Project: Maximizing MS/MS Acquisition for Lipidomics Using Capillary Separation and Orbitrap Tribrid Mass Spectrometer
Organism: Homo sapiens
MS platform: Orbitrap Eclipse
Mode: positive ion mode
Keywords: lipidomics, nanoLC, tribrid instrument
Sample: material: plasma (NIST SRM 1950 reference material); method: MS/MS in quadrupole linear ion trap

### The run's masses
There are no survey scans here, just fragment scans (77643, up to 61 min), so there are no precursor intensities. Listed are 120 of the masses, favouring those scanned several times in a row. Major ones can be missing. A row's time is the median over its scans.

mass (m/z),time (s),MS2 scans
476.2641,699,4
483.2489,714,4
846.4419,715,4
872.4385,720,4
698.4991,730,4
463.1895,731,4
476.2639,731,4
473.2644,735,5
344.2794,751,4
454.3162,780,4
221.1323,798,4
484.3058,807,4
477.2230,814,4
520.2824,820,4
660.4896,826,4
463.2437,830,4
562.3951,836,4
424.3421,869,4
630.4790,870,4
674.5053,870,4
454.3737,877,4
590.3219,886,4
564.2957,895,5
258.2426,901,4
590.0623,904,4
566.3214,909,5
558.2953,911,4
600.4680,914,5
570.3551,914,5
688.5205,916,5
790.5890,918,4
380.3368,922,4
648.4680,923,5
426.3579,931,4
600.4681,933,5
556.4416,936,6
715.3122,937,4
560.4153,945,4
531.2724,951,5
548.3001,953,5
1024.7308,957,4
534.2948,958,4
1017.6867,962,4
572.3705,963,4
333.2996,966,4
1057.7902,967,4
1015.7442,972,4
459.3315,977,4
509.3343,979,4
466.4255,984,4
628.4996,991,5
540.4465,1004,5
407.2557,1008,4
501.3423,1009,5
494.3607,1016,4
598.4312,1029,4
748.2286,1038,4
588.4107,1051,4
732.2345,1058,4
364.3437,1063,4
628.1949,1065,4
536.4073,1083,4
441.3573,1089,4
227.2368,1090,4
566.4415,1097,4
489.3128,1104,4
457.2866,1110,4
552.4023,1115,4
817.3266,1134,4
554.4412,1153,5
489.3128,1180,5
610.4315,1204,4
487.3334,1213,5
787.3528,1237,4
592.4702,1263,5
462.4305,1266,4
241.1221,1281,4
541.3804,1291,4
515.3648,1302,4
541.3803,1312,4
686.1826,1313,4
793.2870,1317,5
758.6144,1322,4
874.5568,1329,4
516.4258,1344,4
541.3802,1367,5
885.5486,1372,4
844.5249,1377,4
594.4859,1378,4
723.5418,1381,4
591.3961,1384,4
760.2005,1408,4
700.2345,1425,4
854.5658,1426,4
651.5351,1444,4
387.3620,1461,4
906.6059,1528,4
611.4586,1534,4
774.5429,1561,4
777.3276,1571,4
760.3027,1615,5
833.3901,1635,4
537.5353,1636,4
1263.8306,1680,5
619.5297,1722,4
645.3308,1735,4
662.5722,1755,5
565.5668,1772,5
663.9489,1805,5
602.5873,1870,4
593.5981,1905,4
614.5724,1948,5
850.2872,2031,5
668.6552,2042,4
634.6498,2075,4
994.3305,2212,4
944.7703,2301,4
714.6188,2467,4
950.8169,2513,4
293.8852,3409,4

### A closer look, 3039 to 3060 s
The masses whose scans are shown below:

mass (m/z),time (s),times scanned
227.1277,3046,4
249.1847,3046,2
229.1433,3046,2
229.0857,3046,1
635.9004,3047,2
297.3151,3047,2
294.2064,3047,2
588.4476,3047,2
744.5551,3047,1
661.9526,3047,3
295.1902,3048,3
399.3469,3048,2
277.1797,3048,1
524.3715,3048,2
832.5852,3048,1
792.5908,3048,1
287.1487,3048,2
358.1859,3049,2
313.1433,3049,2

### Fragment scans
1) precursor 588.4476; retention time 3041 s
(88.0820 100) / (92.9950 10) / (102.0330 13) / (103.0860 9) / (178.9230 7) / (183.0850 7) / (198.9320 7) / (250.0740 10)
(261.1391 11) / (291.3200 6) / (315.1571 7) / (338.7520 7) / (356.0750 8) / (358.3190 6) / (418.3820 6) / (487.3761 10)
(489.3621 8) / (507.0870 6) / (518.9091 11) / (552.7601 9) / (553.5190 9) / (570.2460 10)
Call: No annotation.

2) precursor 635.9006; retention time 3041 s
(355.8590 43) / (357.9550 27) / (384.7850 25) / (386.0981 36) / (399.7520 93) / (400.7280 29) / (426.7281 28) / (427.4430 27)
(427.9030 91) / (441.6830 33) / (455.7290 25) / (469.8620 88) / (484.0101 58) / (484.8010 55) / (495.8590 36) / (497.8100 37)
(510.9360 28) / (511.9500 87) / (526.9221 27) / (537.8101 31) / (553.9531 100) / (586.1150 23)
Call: Likely inorganic or metal-containing ion. Estimated probability 0.65.

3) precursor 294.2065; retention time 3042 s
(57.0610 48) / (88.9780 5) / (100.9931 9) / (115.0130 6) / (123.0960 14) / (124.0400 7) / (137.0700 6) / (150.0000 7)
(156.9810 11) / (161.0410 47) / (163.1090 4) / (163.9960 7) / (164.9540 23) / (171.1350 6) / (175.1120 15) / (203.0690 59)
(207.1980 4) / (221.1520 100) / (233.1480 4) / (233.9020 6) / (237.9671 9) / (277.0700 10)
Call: The ion is C17H28NO3+. Some main peaks are unassigned, so the spectrum may be mixed.

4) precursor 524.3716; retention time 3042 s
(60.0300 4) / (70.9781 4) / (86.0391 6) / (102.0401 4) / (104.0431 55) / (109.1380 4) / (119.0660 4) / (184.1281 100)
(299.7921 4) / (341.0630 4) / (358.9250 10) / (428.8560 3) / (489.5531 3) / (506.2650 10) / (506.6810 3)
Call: The ion is C26H55NO7P+. This scan alone may not settle the call. Some main peaks are unassigned, so the spectrum may be mixed.

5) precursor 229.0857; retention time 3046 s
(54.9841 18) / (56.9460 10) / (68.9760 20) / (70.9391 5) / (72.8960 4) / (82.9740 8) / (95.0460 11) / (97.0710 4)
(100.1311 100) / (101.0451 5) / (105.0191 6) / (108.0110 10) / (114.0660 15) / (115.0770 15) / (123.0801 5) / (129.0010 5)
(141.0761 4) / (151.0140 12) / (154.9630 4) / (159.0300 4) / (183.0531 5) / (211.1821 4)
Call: Unassigned.

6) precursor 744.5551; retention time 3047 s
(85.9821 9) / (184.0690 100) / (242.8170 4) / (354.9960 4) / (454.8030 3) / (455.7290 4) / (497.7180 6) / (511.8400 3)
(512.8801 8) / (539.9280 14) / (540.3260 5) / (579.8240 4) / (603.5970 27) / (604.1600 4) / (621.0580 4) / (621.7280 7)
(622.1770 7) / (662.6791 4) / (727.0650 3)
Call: Ion formula probably C41H79NO8P+.

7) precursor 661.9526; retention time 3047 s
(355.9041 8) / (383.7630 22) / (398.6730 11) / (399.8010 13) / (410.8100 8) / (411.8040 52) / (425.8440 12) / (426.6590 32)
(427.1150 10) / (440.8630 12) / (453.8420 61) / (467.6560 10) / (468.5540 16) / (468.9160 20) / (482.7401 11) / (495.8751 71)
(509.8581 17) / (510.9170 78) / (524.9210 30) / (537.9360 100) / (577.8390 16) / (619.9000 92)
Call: Likely inorganic or metal-containing ion. Estimated probability 0.65.

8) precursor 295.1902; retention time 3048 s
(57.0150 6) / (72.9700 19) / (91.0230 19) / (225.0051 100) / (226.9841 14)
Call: Likely siloxane background ion. This scan alone may not settle the call. Estimated probability 0.93.

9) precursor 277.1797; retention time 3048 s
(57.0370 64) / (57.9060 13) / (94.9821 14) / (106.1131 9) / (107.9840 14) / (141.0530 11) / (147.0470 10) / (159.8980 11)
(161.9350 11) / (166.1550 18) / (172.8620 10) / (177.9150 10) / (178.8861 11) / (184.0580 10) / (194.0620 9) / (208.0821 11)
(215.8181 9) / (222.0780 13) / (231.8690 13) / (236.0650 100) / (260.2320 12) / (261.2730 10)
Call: Ion formula probably C17H25O3+. This ion alone may not settle the call. Some main peaks are unassigned, so the spectrum may be mixed.

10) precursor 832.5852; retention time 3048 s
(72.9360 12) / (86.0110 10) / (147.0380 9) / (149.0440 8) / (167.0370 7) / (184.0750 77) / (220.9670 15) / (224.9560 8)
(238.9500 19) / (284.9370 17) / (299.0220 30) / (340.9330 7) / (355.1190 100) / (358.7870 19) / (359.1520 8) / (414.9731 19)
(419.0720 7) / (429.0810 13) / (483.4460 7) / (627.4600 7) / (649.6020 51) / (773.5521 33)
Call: Ion formula probably C48H83NO8P+.

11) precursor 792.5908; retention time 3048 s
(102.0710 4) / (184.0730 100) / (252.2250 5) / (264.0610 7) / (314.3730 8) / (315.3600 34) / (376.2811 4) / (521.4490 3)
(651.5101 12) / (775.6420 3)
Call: Lipid: PC O-38:6 (C46H82NO7P, [M+H]+).
Annotated peaks:
  651.5101 C39H72O5P+
  184.0730 C5H15NO4P+

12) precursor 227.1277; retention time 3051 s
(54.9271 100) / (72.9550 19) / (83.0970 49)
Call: The ion is C12H19O4+. This scan alone may not settle the call. Some main peaks are unassigned, so the spectrum may be mixed.

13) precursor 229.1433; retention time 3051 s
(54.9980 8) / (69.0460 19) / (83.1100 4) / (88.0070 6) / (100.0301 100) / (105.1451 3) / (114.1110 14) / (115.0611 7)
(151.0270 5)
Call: Ion formula probably C12H21O4+. This ion alone may not settle the call. Estimated probability 0.75.

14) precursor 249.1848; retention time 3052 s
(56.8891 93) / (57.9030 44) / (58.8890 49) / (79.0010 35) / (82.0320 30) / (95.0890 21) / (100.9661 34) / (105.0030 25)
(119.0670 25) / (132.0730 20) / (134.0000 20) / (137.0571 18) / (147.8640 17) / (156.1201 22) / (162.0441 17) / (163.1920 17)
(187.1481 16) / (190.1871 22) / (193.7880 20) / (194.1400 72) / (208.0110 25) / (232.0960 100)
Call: Ion formula probably C16H25O2+. Some main peaks are unassigned, so the spectrum may be mixed.

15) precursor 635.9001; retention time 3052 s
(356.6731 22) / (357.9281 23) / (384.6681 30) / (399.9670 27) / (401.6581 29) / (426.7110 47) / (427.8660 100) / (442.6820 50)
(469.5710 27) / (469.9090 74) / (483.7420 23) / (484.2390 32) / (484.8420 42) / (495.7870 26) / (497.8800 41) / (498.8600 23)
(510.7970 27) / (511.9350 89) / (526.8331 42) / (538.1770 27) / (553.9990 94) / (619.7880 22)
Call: Likely inorganic or metal-containing ion. Estimated probability 0.65.

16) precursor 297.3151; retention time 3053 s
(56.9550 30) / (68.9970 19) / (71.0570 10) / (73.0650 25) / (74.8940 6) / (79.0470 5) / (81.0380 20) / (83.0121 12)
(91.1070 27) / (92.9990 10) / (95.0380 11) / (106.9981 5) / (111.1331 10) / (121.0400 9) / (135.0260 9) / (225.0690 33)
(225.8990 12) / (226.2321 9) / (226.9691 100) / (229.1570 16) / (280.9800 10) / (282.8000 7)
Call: Ion formula probably C20H41O+. Some main peaks are unassigned, so the spectrum may be mixed.

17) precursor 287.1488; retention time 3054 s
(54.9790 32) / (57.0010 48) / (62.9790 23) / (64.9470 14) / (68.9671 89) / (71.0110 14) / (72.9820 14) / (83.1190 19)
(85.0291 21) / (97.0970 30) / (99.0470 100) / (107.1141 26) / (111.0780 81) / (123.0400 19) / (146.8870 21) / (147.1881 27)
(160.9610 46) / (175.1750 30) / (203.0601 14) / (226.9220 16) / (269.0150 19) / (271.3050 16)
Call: Not annotated.

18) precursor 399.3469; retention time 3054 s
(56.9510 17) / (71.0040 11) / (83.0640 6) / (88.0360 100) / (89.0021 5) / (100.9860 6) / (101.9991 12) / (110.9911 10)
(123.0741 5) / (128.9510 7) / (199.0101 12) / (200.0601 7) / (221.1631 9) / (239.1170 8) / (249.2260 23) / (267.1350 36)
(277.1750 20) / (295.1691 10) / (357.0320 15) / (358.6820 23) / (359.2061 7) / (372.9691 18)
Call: Ion formula probably C24H47O4+. Some main peaks are unassigned, so the spectrum may be mixed.

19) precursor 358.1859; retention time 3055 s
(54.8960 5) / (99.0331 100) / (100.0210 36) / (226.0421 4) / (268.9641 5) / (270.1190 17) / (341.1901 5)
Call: Ion formula probably C17H28NO7+. This scan alone may not settle the call. Some main peaks are unassigned, so the spectrum may be mixed.

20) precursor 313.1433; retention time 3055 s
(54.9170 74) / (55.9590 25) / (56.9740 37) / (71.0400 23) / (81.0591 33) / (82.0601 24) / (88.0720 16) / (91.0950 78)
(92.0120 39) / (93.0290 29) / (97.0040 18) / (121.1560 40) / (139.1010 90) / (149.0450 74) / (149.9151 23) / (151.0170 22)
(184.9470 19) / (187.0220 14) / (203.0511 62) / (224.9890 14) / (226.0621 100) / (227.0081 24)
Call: Ion formula probably C19H21O4+. Some main peaks are unassigned, so the spectrum may be mixed.

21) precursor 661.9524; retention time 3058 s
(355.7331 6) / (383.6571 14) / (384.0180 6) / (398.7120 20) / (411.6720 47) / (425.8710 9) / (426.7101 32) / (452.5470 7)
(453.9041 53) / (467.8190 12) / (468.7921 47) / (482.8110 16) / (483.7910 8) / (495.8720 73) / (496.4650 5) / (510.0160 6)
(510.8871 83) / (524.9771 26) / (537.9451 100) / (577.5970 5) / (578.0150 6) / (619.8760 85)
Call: Likely inorganic or metal-containing ion. Estimated probability 0.65.

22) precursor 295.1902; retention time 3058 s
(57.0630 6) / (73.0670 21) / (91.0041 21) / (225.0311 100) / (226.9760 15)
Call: Ion formula probably C17H27O4+. This ion alone may not settle the call. Some main peaks are unassigned, so the spectrum may be mixed.

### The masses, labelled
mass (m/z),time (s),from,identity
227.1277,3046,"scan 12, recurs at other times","probably C12H19O4+ (the spectrum may be mixed) (perhaps background, or a peak's tail)"
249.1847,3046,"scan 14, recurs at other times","tentatively C16H25O2+ (the spectrum may be mixed) (perhaps background, or a peak's tail)"
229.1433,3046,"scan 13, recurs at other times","tentatively C12H21O4+ (perhaps background, or a peak's tail)"
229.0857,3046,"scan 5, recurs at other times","no label (perhaps background, or a peak's tail)"
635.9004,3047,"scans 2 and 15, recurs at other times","probably an inorganic or metal-containing ion (perhaps background, or a peak's tail)"
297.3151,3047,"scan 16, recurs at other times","tentatively C20H41O+ (the spectrum may be mixed) (perhaps background, or a peak's tail)"
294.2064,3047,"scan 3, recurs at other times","probably C17H28NO3+ (the spectrum may be mixed) (perhaps background, or a peak's tail)"
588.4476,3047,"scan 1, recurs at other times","no label (perhaps background, or a peak's tail)"
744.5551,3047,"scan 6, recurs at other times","tentatively C41H79NO8P+ (perhaps background, or a peak's tail)"
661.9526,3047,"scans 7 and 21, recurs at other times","probably an inorganic or metal-containing ion (perhaps background, or a peak's tail)"
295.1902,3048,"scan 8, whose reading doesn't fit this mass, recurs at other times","no label (perhaps background, or a peak's tail)"
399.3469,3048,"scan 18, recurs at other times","tentatively C24H47O4+ (the spectrum may be mixed) (perhaps background, or a peak's tail)"
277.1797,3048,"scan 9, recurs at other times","tentatively C17H25O3+ (the spectrum may be mixed) (perhaps background, or a peak's tail)"
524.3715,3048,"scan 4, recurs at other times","probably C26H55NO7P+ (the spectrum may be mixed) (perhaps background, or a peak's tail)"
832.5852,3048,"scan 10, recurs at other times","tentatively C48H83NO8P+ (perhaps background, or a peak's tail)"
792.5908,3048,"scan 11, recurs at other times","PC O-38:6, C46H82NO7P [M+H]+ (perhaps background, or a peak's tail)"
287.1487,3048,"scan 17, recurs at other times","no label (perhaps background, or a peak's tail)"
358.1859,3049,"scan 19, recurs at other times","tentatively C17H28NO7+ (the spectrum may be mixed) (perhaps background, or a peak's tail)"
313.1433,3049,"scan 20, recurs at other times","tentatively C19H21O4+ (the spectrum may be mixed) (perhaps background, or a peak's tail)"